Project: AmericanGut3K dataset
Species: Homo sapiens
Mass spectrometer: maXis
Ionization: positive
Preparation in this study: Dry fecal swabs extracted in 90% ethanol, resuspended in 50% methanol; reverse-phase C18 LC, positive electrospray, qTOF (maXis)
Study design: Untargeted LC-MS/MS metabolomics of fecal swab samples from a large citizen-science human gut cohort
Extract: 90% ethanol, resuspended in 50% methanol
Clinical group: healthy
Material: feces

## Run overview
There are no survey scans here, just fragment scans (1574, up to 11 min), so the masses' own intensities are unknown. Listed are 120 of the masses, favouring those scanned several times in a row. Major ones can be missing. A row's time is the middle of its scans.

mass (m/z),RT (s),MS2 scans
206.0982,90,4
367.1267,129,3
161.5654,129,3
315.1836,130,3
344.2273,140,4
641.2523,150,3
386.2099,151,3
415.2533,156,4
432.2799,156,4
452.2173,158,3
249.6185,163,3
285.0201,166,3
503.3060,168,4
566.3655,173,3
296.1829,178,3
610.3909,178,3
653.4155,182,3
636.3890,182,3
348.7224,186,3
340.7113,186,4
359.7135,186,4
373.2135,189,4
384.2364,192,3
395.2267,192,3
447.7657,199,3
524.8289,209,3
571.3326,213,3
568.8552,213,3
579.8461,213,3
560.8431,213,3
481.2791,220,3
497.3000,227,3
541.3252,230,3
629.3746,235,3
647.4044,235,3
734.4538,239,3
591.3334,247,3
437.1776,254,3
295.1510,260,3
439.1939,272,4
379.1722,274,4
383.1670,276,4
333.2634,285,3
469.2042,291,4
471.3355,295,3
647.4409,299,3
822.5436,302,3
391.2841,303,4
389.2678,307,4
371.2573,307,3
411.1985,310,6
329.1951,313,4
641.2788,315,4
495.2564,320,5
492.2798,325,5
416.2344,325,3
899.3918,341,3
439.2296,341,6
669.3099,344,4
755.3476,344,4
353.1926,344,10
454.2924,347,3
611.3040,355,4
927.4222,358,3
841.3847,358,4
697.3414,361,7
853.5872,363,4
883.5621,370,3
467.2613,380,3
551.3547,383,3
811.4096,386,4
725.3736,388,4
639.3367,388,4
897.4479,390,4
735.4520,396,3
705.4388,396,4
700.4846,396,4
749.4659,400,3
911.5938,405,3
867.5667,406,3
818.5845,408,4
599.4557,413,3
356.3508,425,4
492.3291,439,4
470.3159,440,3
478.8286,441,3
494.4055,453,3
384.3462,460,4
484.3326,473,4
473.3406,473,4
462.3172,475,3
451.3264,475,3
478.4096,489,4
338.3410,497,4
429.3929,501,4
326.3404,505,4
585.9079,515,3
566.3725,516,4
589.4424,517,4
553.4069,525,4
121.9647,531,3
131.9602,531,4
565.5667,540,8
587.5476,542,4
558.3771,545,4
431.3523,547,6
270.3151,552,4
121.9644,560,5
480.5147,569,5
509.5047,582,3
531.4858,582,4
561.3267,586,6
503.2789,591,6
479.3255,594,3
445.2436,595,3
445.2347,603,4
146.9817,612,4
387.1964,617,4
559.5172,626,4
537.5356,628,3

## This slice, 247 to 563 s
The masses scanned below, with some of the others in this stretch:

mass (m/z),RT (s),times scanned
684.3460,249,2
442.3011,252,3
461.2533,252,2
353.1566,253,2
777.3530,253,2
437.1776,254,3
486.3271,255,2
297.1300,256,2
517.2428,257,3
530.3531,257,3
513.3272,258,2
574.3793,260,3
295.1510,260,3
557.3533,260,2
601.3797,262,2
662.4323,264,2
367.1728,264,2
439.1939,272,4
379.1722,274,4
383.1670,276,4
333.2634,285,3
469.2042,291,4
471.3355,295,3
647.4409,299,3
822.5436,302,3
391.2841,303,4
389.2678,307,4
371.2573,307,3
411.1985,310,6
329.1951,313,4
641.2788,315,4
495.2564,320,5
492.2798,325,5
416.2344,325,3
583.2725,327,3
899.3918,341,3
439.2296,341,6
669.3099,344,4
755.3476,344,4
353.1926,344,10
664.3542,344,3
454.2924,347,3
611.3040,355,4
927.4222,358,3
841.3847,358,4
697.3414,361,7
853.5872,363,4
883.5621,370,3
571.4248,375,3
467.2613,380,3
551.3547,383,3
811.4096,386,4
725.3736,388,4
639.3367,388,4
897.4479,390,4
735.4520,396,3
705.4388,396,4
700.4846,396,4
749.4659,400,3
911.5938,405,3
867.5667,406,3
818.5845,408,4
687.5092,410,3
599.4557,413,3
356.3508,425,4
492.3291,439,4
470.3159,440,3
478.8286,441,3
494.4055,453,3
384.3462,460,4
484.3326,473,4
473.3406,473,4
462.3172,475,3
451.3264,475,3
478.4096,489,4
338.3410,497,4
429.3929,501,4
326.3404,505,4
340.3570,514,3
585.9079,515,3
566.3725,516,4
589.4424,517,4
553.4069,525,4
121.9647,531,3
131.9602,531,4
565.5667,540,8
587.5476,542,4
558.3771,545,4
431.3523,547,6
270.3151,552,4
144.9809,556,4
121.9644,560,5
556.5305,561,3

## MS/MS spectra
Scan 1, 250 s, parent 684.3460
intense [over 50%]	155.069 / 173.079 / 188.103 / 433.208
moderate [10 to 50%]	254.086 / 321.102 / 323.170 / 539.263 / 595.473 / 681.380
The ion is C30H54NO16+. A better scan would help confirm this.

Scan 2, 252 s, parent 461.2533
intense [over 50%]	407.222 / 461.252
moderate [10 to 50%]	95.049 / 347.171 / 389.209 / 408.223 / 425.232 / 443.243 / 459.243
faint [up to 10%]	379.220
Assigned product ions: 443.243 C26H35O6+, 407.222 C26H31O4+, 389.209 C26H29O3+. Ion formula probably C26H37O7+. Estimated probability 0.88.

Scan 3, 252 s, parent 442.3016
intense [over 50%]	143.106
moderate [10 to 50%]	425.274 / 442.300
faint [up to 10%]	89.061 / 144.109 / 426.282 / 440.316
Ion formula probably C20H44NO9+. Another ion of the same compound would help confirm this. Estimated probability 0.58.

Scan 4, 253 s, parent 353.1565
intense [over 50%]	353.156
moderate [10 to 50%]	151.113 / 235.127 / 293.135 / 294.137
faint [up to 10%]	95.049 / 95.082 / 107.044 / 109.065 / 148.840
Ion formula probably C16H26NaO7+.

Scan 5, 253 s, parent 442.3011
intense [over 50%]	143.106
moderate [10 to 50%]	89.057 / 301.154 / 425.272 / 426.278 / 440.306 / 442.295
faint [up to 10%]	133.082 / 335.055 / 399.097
[M+NH4]+ of C20H40O9; best candidate, uncertain: CCCCCC(=O)OCCOCCOCCOCCOCCOCCOCCO. A better scan would help confirm this. Estimated probability 0.67.
Ranked candidates for C20H40O9 [M+NH4]+:
- CCCCCC(=O)OCCOCCOCCOCCOCCOCCOCCO (67%)
- none of these (33%)

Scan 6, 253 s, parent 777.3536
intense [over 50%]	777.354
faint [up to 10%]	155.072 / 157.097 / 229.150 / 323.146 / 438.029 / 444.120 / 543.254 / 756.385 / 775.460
Ion formula probably C34H58NaO18+. Another ion of the same compound would help confirm this.

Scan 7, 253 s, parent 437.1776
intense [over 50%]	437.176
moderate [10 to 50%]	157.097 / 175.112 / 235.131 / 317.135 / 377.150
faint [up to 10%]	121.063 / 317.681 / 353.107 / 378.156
Ion formula probably C20H30NaO9+.

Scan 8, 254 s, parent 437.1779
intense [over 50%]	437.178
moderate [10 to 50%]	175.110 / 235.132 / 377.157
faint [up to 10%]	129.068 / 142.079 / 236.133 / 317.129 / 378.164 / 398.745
Ion formula probably C20H30NaO9+. Estimated probability 0.86.

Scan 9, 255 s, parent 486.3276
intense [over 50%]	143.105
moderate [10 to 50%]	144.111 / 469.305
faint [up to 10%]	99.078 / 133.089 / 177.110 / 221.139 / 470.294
Ion formula probably C22H48NO10+. Another ion of the same compound would help confirm this.

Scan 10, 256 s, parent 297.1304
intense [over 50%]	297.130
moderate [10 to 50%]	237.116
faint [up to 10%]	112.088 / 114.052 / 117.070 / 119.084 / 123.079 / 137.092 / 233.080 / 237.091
Ion formula probably C13H22NaO6+. A better scan would help confirm this.

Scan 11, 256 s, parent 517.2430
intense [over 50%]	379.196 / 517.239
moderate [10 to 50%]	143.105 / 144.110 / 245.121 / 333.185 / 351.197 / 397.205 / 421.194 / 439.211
The ion is C28H37O9+. A better scan would help confirm this.

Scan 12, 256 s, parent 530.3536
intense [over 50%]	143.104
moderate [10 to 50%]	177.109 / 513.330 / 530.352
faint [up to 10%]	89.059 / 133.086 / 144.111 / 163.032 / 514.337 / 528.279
The ion is C24H52NO11+. A better scan would help confirm this. Some main peaks are unassigned, so the spectrum may be mixed.

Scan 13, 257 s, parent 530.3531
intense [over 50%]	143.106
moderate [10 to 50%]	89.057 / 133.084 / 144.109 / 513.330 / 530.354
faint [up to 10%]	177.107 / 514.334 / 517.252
Likely formula C24H48O11 ([M+NH4]+, ion C24H52NO11+). Estimated probability 0.92. Class: Fatty Acyls. A better scan would help confirm this.
Ranked candidates for C24H48O11 [M+NH4]+:
- CCCCCC(=O)OCCOCCOCCOCCOCCOCCOCCOCCOCCO (39%)
- CCC(C)CC(=O)OCCOCCOCCOCCOCCOCCOCCOCCOCCO (in silico) (6%)
- none of these (55%)

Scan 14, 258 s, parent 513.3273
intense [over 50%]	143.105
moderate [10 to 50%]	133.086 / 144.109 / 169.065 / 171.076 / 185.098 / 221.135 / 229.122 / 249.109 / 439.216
Appears at about the same time as scan 13, and together they fit one molecule, C24H48O11, as [M+NH4]+ there and [M+H]+ here. So this ion is probably C24H49O11+.

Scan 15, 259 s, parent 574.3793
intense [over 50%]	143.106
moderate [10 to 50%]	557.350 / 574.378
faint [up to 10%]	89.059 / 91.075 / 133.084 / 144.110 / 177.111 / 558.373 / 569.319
Ion formula probably C26H56NO12+. Estimated probability 0.87.

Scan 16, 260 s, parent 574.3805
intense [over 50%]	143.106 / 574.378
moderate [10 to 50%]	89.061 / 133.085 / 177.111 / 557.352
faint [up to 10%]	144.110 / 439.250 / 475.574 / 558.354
Peaks explained: 557.352 C26H53O12+, 143.106 C8H15O2+. [M+NH4]+ of C26H52O12; best candidate, uncertain: CCCCCC(=O)OCCOCCOCCOCCOCCOCCOCCOCCOCCOCCO. Estimated probability 0.67. Class: Fatty Acyls.
Ranked candidates for C26H52O12 [M+NH4]+:
- CCCCCC(=O)OCCOCCOCCOCCOCCOCCOCCOCCOCCOCCO (67%)
- CCC(C)(C)C(=O)OCCOCCOCCOCCOCCOCCOCCOCCOCCOCCO (4%)
- none of these (29%)

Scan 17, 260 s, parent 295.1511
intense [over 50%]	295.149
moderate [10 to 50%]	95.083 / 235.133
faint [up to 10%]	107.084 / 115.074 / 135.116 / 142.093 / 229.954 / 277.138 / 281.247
Ion formula probably C14H24NaO5+. Estimated probability 0.62.
Ranked candidates for C14H24O5 [M+Na]+:
- Cladospolide G, CC(=O)OC(C)CCCCCCC1OC(=O)CC1O (11%)
- none of these (89%)

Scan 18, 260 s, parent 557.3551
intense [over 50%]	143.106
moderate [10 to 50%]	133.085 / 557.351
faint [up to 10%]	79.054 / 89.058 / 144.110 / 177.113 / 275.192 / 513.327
Elutes with scan 16, and together they fit one molecule, C26H52O12, as [M+NH4]+ there and [M+H]+ here. The ion is then C26H53O12+.

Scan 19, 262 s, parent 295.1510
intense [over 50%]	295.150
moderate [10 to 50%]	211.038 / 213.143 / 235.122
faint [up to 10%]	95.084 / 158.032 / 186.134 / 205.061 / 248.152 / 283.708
Ion formula probably C14H24NaO5+. A better scan would help confirm this.

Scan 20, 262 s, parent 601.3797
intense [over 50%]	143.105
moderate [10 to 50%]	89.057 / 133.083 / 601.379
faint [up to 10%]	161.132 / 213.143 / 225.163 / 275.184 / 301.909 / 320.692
Ion formula probably C28H57O13+. Estimated probability 0.81.

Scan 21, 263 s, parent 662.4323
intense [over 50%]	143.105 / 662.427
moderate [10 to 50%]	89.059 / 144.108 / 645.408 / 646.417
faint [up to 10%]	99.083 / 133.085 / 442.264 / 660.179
Fragments: 645.408 C30H61O14+, 442.264 C19H40NO10+, 133.085 C6H13O3+, 89.059 C4H9O2+. Ion formula probably C30H64NO14+.

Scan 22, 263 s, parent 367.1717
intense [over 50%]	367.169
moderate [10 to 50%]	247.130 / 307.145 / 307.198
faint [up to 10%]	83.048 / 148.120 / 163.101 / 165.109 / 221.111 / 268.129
Ion formula probably C17H28NaO7+. A better scan would help confirm this.

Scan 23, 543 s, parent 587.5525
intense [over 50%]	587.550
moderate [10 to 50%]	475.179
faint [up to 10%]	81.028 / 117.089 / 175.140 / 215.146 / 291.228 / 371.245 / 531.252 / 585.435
Ion formula probably C36H72N2NaO2+. Another ion of the same compound would help confirm this.

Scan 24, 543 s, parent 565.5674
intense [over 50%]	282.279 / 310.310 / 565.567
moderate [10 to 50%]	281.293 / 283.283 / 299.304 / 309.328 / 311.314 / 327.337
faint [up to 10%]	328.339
[M+H]+ of C36H72N2O2; probably N-[2-(hexadecanoylamino)ethyl]octadecanamide, CCCCCCCCCCCCCCCCCC(=O)NCCNC(=O)CCCCCCCCCCCCCCC or a near isomer. Estimated probability 0.73. Class: Fatty Acyls.

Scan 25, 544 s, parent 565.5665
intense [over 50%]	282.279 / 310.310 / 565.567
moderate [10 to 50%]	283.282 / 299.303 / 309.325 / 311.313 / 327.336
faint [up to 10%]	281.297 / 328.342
Assigned product ions: 327.336 C20H43N2O+, 310.310 C20H40NO+, 309.325 C20H41N2+, 299.303 C18H39N2O+, 282.279 C18H36NO+. [M+H]+ of C36H72N2O2; probably N-[2-(hexadecanoylamino)ethyl]octadecanamide, CCCCCCCCCCCCCCCCCC(=O)NCCNC(=O)CCCCCCCCCCCCCCC or a near isomer. Estimated probability 0.73. Class: Fatty Acyls.

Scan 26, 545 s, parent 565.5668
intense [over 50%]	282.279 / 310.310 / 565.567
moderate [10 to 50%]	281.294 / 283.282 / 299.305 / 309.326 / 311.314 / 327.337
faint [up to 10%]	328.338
Fragments: 310.310 C20H40NO+, 282.279 C18H36NO+. [M+H]+ of C36H72N2O2; probably N-[2-(hexadecanoylamino)ethyl]octadecanamide, CCCCCCCCCCCCCCCCCC(=O)NCCNC(=O)CCCCCCCCCCCCCCC or a near isomer. Estimated probability 0.73. Class: Fatty Acyls.

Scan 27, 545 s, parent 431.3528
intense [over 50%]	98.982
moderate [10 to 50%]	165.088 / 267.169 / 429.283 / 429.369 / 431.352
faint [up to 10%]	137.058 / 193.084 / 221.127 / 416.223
Ion formula probably C28H47O3+. Some main peaks are unassigned, so the spectrum may be mixed.

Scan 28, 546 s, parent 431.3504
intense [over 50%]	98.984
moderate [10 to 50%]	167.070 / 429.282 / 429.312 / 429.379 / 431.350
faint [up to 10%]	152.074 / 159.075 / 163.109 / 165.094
Ion formula probably C28H47O3+. A better scan would help confirm this. Some main peaks are unassigned, so the spectrum may be mixed.

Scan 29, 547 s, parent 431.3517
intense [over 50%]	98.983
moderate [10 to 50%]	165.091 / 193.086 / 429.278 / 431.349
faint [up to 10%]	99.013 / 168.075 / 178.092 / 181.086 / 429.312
Ion formula probably C28H47O3+. A better scan would help confirm this. Some main peaks are unassigned, so the spectrum may be mixed.

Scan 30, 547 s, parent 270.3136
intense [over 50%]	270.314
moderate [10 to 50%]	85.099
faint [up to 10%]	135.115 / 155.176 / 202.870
Ion formula probably C18H40N+. A better scan would help confirm this.

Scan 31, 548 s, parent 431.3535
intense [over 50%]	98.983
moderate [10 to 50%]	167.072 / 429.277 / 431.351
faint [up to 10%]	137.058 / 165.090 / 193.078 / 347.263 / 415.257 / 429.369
The ion is C28H47O3+. A better scan would help confirm this. Some main peaks are unassigned, so the spectrum may be mixed.

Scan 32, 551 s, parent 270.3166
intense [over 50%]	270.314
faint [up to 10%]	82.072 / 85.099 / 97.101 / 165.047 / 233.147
Ion formula probably C18H40N+. A better scan would help confirm this.

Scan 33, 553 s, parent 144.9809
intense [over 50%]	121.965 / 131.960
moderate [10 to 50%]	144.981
Reads as inorganic or metal-containing ion. Estimated probability 0.80.

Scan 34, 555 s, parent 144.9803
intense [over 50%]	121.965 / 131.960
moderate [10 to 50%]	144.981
Reads as inorganic or metal-containing ion. Estimated probability 0.80.

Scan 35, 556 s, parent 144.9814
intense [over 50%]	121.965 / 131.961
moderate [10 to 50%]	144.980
Reads as inorganic or metal-containing ion. Estimated probability 0.80.

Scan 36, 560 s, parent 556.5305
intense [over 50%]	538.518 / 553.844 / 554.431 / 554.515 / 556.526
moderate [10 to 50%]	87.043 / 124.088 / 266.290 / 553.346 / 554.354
Ion formula probably C34H70NO4+. Some main peaks are unassigned, so the spectrum may be mixed.

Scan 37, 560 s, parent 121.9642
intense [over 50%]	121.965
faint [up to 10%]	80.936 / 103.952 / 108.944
Reads as inorganic or metal-containing ion. Estimated probability 0.80.

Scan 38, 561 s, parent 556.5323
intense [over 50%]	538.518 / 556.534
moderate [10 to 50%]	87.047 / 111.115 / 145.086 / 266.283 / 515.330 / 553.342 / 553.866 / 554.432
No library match. No formula scored well. Neutral losses: H2O to 538.518.

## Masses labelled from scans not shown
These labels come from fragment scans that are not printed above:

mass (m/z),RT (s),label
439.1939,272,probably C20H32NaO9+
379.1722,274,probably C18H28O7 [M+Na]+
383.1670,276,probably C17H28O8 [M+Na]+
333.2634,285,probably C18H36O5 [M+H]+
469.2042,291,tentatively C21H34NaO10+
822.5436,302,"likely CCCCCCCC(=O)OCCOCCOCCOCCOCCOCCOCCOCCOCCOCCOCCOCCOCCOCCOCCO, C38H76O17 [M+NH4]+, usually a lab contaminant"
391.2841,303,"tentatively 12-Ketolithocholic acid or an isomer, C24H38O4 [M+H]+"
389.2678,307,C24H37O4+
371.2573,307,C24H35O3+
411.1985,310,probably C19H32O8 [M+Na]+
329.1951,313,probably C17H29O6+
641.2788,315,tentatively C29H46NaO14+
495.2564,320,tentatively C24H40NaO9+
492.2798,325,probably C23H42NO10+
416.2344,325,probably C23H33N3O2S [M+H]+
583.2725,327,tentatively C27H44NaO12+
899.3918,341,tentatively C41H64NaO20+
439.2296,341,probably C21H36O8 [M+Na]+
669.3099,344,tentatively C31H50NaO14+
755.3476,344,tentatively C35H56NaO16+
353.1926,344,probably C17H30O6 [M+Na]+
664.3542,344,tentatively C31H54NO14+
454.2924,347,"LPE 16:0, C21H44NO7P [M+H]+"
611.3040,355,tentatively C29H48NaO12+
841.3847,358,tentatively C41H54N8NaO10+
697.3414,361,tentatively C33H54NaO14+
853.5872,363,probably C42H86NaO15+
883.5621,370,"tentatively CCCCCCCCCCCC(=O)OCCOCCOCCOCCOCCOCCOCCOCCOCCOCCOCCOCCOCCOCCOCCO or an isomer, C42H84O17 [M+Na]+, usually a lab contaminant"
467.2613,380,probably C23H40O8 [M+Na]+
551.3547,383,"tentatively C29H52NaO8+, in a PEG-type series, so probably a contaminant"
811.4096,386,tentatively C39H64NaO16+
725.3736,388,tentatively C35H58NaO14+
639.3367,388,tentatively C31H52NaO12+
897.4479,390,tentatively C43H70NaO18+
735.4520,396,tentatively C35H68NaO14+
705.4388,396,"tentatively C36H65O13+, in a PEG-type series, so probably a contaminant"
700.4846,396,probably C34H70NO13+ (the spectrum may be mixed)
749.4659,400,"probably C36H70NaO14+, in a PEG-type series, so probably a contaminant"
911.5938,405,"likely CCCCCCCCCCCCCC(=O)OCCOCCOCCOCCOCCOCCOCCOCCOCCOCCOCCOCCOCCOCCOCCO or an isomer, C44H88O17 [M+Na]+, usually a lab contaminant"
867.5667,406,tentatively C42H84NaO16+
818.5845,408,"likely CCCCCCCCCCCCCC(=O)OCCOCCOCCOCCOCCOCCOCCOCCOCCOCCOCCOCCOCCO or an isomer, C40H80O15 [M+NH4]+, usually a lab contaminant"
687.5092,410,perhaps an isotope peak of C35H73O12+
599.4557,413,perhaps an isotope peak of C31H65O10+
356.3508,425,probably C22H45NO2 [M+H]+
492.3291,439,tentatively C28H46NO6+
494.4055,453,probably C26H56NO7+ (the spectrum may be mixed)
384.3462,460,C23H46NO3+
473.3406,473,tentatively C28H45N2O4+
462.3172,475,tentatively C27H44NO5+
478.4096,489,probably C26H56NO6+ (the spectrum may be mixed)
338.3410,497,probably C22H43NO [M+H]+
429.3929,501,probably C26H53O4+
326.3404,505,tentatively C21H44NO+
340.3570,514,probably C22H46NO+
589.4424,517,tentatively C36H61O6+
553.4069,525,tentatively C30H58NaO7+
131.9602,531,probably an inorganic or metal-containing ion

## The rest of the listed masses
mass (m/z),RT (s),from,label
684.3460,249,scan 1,probably C30H54NO16+
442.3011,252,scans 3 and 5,"tentatively CCCCCC(=O)OCCOCCOCCOCCOCCOCCOCCO, C20H40O9 [M+NH4]+, usually a lab contaminant"
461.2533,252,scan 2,tentatively C26H37O7+
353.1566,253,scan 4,tentatively C16H26NaO7+
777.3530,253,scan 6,tentatively C34H58NaO18+
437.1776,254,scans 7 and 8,tentatively C20H30NaO9+
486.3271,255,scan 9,"tentatively C22H48NO10+, in a PEG-type series, so probably a contaminant"
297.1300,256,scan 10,tentatively C13H22NaO6+
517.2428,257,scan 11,probably C28H37O9+
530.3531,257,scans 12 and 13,"probably C24H48O11 [M+NH4]+, in a PEG-type series, so probably a contaminant"
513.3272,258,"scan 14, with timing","probably [M+H]+ of the molecule that gives 530.3531 (C24H48O11), in a PEG-type series, so probably a contaminant"
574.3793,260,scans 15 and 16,"tentatively CCCCCC(=O)OCCOCCOCCOCCOCCOCCOCCOCCOCCOCCO, C26H52O12 [M+NH4]+, usually a lab contaminant"
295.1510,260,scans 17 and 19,tentatively C14H24NaO5+
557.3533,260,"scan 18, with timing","probably [M+H]+ of the molecule that gives 574.3793 (tentatively CCCCCC(=O)OCCOCCOCCOCCOCCOCCOCCOCCOCCOCCO), usually a lab contaminant"
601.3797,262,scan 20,"tentatively C28H57O13+, in a PEG-type series, so probably a contaminant"
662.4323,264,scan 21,tentatively C30H64NO14+
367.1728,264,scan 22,tentatively C17H28NaO7+
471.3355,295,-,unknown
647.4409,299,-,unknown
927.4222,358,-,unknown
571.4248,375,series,"probably a PEG-type polymer or detergent, in a series with steps of C2H4O"
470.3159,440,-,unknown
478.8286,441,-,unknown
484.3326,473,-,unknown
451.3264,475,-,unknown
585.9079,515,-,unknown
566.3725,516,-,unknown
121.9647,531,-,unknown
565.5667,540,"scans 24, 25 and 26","likely N-[2-(hexadecanoylamino)ethyl]octadecanamide or an isomer, C36H72N2O2 [M+H]+, usually a lab contaminant"
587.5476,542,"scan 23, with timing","probably [M+Na]+ of the molecule that gives 565.5667 (likely N-[2-(hexadecanoylamino)ethyl]octadecanamide or an isomer), usually a lab contaminant"
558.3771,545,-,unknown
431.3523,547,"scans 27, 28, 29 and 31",tentatively C28H47O3+ (the spectrum may be mixed)
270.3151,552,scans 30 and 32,tentatively C18H40N+
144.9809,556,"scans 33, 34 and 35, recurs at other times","probably an inorganic or metal-containing ion (perhaps background, or a peak's tail)"
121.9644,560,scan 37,probably an inorganic or metal-containing ion
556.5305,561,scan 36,tentatively C34H70NO4+ (the spectrum may be mixed)

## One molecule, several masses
- At 257 s, 2 masses probably come from one molecule, C24H48O11, in a PEG-type series, so probably a contaminant: 530.3531 [M+NH4]+ and 513.3272 [M+H]+.
- At 260 s, 2 masses probably come from one molecule, tentatively CCCCCC(=O)OCCOCCOCCOCCOCCOCCOCCOCCOCCOCCO (C26H52O12), usually a lab contaminant: 574.3793 [M+NH4]+ and 557.3533 [M+H]+.
- At 540 s, 2 masses probably come from one molecule, likely N-[2-(hexadecanoylamino)ethyl]octadecanamide or an isomer (C36H72N2O2), usually a lab contaminant: 565.5667 [M+H]+ and 587.5476 [M+Na]+.